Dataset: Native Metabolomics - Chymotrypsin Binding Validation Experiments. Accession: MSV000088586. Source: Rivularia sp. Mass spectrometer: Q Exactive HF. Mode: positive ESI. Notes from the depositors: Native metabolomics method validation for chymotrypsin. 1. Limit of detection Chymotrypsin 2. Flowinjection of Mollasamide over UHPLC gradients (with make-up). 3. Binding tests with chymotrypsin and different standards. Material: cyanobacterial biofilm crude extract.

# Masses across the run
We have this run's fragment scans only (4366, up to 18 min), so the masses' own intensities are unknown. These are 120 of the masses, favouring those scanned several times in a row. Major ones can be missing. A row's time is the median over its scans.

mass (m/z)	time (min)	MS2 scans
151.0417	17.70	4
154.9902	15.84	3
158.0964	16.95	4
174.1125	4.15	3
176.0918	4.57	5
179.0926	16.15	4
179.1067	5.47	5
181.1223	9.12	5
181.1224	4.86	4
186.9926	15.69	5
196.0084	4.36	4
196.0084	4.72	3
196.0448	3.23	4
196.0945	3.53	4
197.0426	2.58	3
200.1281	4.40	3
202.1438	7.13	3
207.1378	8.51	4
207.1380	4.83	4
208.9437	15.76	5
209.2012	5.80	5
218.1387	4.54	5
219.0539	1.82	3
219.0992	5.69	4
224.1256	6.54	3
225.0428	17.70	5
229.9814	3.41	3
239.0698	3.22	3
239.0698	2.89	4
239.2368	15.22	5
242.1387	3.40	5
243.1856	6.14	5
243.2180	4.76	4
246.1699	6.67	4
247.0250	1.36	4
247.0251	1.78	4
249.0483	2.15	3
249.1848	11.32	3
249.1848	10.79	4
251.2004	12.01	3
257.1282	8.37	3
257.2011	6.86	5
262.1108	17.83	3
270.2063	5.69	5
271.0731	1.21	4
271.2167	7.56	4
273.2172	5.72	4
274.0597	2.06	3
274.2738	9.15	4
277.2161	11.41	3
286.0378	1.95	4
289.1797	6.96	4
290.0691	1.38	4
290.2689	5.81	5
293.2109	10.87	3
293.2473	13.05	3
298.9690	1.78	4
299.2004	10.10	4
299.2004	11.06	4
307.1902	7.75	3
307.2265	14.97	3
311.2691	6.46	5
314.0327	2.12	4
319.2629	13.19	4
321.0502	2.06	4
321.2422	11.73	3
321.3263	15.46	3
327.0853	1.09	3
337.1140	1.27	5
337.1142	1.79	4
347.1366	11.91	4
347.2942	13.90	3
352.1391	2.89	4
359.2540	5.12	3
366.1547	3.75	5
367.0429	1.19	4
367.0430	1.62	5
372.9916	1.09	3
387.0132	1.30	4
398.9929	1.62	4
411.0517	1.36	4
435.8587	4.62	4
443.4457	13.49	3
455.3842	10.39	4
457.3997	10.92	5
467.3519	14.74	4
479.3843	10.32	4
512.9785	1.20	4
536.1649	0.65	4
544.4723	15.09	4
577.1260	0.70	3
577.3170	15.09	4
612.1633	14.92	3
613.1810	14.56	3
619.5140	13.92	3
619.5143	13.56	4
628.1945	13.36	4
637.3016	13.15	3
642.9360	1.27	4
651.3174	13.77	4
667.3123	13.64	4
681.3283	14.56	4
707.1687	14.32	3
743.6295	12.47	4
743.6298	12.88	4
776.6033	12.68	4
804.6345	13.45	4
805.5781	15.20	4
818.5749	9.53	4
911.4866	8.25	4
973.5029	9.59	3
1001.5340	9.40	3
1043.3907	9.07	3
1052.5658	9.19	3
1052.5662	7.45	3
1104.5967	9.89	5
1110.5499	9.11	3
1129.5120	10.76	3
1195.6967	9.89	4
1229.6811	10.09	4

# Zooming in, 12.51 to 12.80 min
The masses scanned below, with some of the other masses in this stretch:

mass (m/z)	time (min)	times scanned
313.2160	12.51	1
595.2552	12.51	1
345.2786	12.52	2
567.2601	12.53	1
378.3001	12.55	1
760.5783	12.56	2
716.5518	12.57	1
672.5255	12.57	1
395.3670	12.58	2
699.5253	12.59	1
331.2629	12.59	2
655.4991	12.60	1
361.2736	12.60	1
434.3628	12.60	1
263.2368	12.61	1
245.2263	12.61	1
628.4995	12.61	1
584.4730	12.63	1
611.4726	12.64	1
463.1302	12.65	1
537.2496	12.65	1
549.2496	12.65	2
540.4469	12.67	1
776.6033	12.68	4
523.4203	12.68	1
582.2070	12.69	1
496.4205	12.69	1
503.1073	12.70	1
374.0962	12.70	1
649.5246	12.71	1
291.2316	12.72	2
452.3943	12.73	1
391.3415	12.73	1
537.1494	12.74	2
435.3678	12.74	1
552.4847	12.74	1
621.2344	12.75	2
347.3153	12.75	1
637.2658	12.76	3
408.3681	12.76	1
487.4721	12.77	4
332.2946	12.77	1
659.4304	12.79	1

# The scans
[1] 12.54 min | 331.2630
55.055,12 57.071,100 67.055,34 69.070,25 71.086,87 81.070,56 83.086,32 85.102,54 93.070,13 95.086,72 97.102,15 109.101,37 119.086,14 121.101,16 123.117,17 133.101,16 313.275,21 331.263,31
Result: Composition C22H35O2+; not identified further. (p = 0.99)

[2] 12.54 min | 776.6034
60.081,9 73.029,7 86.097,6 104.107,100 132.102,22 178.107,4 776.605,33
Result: Ion formula probably C46H82NO8+.

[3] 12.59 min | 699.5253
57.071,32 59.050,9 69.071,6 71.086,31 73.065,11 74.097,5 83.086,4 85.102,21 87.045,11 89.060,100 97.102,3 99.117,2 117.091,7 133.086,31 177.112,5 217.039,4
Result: [M+H]+ of C36H74O12; a weak lead is CCCCCCCCCCCCCCOCCOCCOCCOCCOCCOCCOCCOCCOCCOCCOCCO or something close to it. (p = 0.54) Class: Organooxygen compounds.

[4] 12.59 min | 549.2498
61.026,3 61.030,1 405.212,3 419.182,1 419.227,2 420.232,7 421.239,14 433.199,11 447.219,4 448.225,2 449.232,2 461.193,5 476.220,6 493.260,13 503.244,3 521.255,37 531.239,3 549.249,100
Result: Composition C33H33N4O4+; not identified further. This ion alone may not settle the call. (p = 0.91)

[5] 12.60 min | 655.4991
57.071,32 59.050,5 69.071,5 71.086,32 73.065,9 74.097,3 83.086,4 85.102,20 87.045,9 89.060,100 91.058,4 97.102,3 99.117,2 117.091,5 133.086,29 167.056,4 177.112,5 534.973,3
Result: Fragment formulas: 133.086 C6H13O3+, 89.060 C4H9O2+, 85.102 C6H13+, 73.065 C4H9O+, 71.086 C5H11+, 57.071 C4H9+. [M+H]+ of C34H70O11; a weak lead is CCCCCCCCCCCCCCOCCOCCOCCOCCOCCOCCOCCOCCOCCOCCO or something close to it. (p = 0.68)

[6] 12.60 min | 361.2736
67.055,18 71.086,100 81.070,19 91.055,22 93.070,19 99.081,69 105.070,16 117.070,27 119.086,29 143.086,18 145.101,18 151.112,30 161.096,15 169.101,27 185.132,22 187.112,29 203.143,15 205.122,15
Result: Composition C23H37O3+; not identified further. (p = 1.00)

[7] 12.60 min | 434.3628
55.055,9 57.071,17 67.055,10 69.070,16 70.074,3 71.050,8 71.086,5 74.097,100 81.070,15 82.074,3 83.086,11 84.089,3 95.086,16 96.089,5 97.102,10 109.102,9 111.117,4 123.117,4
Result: Composition C27H48NO3+; not identified further. (p = 0.99)

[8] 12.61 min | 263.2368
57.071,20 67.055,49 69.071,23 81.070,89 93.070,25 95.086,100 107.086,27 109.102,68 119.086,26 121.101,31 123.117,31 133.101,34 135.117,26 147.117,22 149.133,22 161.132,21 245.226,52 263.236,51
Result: Precursor loses H2O to 245.226. Composition C18H31O+; not identified further. (p = 1.00)

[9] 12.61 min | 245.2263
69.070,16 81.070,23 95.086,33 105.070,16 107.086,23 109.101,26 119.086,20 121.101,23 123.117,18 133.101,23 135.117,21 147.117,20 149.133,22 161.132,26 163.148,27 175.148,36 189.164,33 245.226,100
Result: Fragment formulas: 189.164 C14H21+, 175.148 C13H19+, 163.148 C12H19+, 95.086 C7H11+. Composition C18H29+; not identified further. (p = 1.00)

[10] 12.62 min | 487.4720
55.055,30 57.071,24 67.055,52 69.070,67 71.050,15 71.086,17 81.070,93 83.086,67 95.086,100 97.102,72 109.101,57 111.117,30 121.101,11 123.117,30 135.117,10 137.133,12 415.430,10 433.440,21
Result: Peaks explained: 97.102 C7H13+, 95.086 C7H11+, 81.070 C6H9+, 69.070 C5H9+. C30H63O4+; most likely C30H62O4 as [M+H]+. No structure assigned. (p = 0.96). Class: Fatty Acyls.
Candidates for C30H62O4 [M+H]+, with the chance of each:
triacontane-1,3,27,29-tetrol, CC(O)CC(O)CCCCCCCCCCCCCCCCCCCCCCCC(O)CCO 0.26
none of these 0.74

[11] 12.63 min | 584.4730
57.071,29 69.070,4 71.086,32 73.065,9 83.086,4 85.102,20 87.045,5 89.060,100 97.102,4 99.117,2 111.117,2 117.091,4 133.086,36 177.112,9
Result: Assigned ions: 177.112 C8H17O4+, 133.086 C6H13O3+, 89.060 C4H9O2+, 85.102 C6H13+, 71.086 C5H11+, 57.071 C4H9+. [M+NH4]+ of C30H62O9; a weak lead is CCCCCCCCCCCCCCOCCOCCOCCOCCOCCOCCOCCOCCO or something close to it. (p = 0.61)

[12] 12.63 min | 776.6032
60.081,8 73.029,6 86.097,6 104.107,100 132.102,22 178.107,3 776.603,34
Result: Peaks explained: 132.102 C6H14NO2+, 104.107 C5H14NO+, 86.097 C5H12N+, 73.029 C3H5O2+, 60.081 C3H10N+. Ion formula probably C46H82NO8+.

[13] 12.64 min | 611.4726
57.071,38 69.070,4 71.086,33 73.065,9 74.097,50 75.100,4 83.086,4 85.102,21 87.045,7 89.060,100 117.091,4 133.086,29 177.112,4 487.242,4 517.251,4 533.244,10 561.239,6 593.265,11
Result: [M+H]+ of C32H66O10; a weak lead is CCCCCCCCCCCCCCOCCOCCOCCOCCOCCOCCOCCOCCOCCO or something close to it. (p = 0.53)

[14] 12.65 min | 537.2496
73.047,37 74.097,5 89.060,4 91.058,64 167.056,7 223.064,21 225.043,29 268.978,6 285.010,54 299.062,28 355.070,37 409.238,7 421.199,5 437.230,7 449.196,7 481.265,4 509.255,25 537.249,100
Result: Likely siloxane background ion. (p = 0.95)

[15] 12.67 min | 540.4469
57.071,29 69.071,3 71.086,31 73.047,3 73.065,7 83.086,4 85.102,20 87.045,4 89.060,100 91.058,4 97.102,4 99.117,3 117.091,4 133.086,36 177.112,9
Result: [M+NH4]+ of C28H58O8; a weak lead is CCCCCCCCCCCCCCOCCOCCOCCOCCOCCOCCOCCO or something close to it. (p = 0.61) Class: Organooxygen compounds.

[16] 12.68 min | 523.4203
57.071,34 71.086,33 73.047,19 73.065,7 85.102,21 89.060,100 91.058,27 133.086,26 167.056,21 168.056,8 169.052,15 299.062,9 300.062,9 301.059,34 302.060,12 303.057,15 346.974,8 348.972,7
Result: Elutes with scan 15, and the two masses fit one molecule, C28H58O8, as [M+NH4]+ there and [M+H]+ here. That would make the ion C28H59O8+.
Candidates for C28H58O8 [M+H]+, with the chance of each:
CCCCCCCCCCCCCCOCCOCCOCCOCCOCCOCCOCCO 0.43
CCCCCCCOCCOCCOCCOCCOCCOCCOCCOCCCCCCC 0.03
none of these 0.54

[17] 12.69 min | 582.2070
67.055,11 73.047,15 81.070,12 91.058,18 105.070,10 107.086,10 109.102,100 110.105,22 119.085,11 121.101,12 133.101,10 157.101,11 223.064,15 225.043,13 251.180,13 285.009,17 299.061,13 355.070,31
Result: Fragments with one fitting formula: 121.101 C9H13+, 119.085 C9H11+, 109.102 C8H13+, 81.070 C6H9+, 67.055 C5H7+.

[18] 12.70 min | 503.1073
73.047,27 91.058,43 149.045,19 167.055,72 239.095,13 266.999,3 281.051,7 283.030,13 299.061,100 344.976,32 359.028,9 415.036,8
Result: Likely siloxane background ion. (p = 0.95)

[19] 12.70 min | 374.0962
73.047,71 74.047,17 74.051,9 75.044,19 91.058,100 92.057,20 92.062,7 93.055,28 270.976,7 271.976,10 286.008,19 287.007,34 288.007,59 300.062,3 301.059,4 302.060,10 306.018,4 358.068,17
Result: Fragments with one fitting formula: 93.055 C3H9O3+, 75.044 C3H7O2+.

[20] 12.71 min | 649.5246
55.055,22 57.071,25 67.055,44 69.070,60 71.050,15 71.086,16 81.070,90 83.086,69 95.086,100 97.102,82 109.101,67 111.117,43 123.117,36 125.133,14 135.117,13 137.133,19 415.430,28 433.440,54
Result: [M+H]+ of C36H72O9; a weak lead is 1-(O-glucopyranosyl)-(1,3R,27S,29R)-triacontanetetrol, CC(O)CC(O)CCCCCCCCCCCCCCCCCCCCCCCC(O)CCOC1OC(CO)C(O)C(O)C1O or something close to it. (p = 0.51).
Candidates for C36H72O9 [M+H]+, with the chance of each:
1-(O-glucopyranosyl)-(1,3R,27S,29R)-triacontanetetrol, CC(O)CC(O)CCCCCCCCCCCCCCCCCCCCCCCC(O)CCOC1OC(CO)C(O)C(O)C1O 0.47
none of these 0.53

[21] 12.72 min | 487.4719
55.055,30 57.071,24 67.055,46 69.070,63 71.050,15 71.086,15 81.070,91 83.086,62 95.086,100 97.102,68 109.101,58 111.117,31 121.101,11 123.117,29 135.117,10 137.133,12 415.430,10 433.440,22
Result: Fragment formulas: 97.102 C7H13+, 95.086 C7H11+, 81.070 C6H9+. [M+H]+ of C30H62O4; a weak lead is triacontane-1,3,27,29-tetrol, CC(O)CC(O)CCCCCCCCCCCCCCCCCCCCCCCC(O)CCO or something close to it. (p = 0.50).
Candidates for C30H62O4 [M+H]+, with the chance of each:
triacontane-1,3,27,29-tetrol, CC(O)CC(O)CCCCCCCCCCCCCCCCCCCCCCCC(O)CCO 0.26
none of these 0.74

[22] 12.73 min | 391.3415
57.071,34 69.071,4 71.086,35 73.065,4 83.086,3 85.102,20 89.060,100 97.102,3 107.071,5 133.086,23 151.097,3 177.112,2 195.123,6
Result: [M+H]+ of C22H46O5; a weak lead is 2-[2-[2-(2-tetradecoxyethoxy)ethoxy]ethoxy]ethanol, CCCCCCCCCCCCCCOCCOCCOCCOCCO or something close to it. (p = 0.65)

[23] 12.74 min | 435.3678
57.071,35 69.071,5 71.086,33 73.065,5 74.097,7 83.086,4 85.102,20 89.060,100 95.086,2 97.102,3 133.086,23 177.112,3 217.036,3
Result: [M+H]+ of C24H50O6; a weak lead is CCCCCCCCCCCCCCOCCOCCOCCOCCOCCO or something close to it. (p = 0.54) Class: Organooxygen compounds.

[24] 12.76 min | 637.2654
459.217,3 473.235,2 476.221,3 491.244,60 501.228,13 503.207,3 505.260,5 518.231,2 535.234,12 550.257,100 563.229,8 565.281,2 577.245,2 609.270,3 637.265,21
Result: Ranked ion formulas (unconfirmed): C35H41O11+ 0.16; C36H37N4O7+ 0.10.

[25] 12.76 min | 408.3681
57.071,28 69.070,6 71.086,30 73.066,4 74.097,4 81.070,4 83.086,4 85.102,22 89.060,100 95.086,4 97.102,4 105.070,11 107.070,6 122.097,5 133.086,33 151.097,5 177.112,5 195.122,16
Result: Elutes with scan 22, and the two masses fit one molecule, C22H46O5, as [M+H]+ there and [M+NH4]+ here. Fragments: 71.086 C5H11+, 57.071 C4H9+. [M+NH4]+ of C22H46O5; a weak lead is 2-[2-[2-(2-tetradecoxyethoxy)ethoxy]ethoxy]ethanol, CCCCCCCCCCCCCCOCCOCCOCCOCCO or something close to it. (p = 0.67)

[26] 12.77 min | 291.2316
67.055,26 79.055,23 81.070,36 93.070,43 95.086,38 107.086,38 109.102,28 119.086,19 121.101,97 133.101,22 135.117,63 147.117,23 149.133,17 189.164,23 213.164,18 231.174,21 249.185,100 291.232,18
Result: Composition C19H31O2+; not identified further. (p = 1.00)

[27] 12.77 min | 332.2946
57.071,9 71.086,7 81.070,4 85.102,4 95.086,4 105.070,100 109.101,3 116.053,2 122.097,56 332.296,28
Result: Assigned product ions: 122.097 C8H12N+, 105.070 C8H9+, 71.086 C5H11+, 57.071 C4H9+. C22H38NO+; most likely C22H37NO as [M+H]+. No structure assigned. (p = 0.99) Class: Fatty Acyls.

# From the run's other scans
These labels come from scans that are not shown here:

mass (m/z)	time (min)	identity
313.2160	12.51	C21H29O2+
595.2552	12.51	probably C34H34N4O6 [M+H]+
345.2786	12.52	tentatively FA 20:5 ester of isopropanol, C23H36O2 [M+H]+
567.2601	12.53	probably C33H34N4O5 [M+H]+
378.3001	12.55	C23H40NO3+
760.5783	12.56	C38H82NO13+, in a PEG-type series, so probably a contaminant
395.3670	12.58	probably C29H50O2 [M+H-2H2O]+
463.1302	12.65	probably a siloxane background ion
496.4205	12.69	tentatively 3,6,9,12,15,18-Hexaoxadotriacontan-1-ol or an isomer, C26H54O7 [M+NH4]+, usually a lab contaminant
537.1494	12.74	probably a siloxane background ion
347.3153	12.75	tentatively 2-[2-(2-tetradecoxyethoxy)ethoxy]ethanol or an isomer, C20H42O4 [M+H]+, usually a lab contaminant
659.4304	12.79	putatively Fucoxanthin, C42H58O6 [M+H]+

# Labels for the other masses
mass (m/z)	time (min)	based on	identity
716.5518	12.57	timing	probably [M+NH4]+ of the molecule that gives 699.5253 (C36H74O12), usually a lab contaminant
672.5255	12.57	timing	probably [M+NH4]+ of the molecule that gives 655.4991 (C34H70O11), usually a lab contaminant
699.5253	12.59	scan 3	tentatively CCCCCCCCCCCCCCOCCOCCOCCOCCOCCOCCOCCOCCOCCOCCOCCO or an isomer, C36H74O12 [M+H]+, usually a lab contaminant
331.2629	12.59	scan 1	C22H35O2+
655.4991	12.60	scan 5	tentatively CCCCCCCCCCCCCCOCCOCCOCCOCCOCCOCCOCCOCCOCCOCCO or an isomer, C34H70O11 [M+H]+, usually a lab contaminant
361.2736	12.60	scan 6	C23H37O3+
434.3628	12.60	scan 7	C27H48NO3+
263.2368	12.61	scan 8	C18H31O+
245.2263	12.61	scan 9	C18H29+
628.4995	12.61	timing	probably [M+NH4]+ of the molecule that gives 611.4726 (tentatively CCCCCCCCCCCCCCOCCOCCOCCOCCOCCOCCOCCOCCOCCO or an isomer), usually a lab contaminant
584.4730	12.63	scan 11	tentatively CCCCCCCCCCCCCCOCCOCCOCCOCCOCCOCCOCCOCCO or an isomer, C30H62O9 [M+NH4]+, usually a lab contaminant
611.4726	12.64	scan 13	tentatively CCCCCCCCCCCCCCOCCOCCOCCOCCOCCOCCOCCOCCOCCO or an isomer, C32H66O10 [M+H]+, usually a lab contaminant
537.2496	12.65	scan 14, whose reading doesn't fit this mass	unlabelled
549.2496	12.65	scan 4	probably C33H33N4O4+
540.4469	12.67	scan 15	tentatively CCCCCCCCCCCCCCOCCOCCOCCOCCOCCOCCOCCO or an isomer, C28H58O8 [M+NH4]+, usually a lab contaminant
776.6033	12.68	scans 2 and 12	tentatively C46H82NO8+
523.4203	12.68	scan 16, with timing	probably [M+H]+ of the molecule that gives 540.4469 (tentatively CCCCCCCCCCCCCCOCCOCCOCCOCCOCCOCCOCCO or an isomer), usually a lab contaminant
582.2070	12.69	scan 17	unlabelled
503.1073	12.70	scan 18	probably a siloxane background ion
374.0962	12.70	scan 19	unlabelled
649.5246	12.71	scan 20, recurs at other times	tentatively 1-(O-glucopyranosyl)-(1,3R,27S,29R)-triacontanetetrol or an isomer, C36H72O9 [M+H]+ (perhaps background, or a peak's tail)
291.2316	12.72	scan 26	C19H31O2+
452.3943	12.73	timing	probably [M+NH4]+ of the molecule that gives 435.3678 (tentatively CCCCCCCCCCCCCCOCCOCCOCCOCCOCCO or an isomer), usually a lab contaminant
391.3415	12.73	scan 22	tentatively 2-[2-[2-(2-tetradecoxyethoxy)ethoxy]ethoxy]ethanol or an isomer, C22H46O5 [M+H]+, usually a lab contaminant
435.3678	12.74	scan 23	tentatively CCCCCCCCCCCCCCOCCOCCOCCOCCOCCO or an isomer, C24H50O6 [M+H]+, usually a lab contaminant
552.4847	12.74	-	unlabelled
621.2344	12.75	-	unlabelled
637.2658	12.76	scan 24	unlabelled
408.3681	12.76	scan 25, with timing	probably [M+NH4]+ of the molecule that gives 391.3415 (C22H46O5), usually a lab contaminant
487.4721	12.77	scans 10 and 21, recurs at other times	tentatively triacontane-1,3,27,29-tetrol or an isomer, C30H62O4 [M+H]+ (perhaps background, or a peak's tail)
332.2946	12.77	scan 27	probably C22H37NO [M+H]+

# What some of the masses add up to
- At 12.59 min, 2 masses probably come from one molecule, tentatively CCCCCCCCCCCCCCOCCOCCOCCOCCOCCOCCOCCOCCOCCOCCOCCO or an isomer (C36H74O12), usually a lab contaminant: 699.5253 [M+H]+ and 716.5518 [M+NH4]+.
- At 12.60 min, 2 masses probably come from one molecule, tentatively CCCCCCCCCCCCCCOCCOCCOCCOCCOCCOCCOCCOCCOCCOCCO or an isomer (C34H70O11), usually a lab contaminant: 655.4991 [M+H]+ and 672.5255 [M+NH4]+.
- At 12.64 min, 2 masses probably come from one molecule, tentatively CCCCCCCCCCCCCCOCCOCCOCCOCCOCCOCCOCCOCCOCCO or an isomer (C32H66O10), usually a lab contaminant: 611.4726 [M+H]+ and 628.4995 [M+NH4]+.
- At 12.67 min, 2 masses probably come from one molecule, tentatively CCCCCCCCCCCCCCOCCOCCOCCOCCOCCOCCOCCO or an isomer (C28H58O8), usually a lab contaminant: 540.4469 [M+NH4]+ and 523.4203 [M+H]+.
- At 12.73 min, 2 masses probably come from one molecule, tentatively 2-[2-[2-(2-tetradecoxyethoxy)ethoxy]ethoxy]ethanol or an isomer (C22H46O5), usually a lab contaminant: 391.3415 [M+H]+ and 408.3681 [M+NH4]+.
- At 12.74 min, 2 masses probably come from one molecule, tentatively CCCCCCCCCCCCCCOCCOCCOCCOCCOCCO or an isomer (C24H50O6), usually a lab contaminant: 435.3678 [M+H]+ and 452.3943 [M+NH4]+.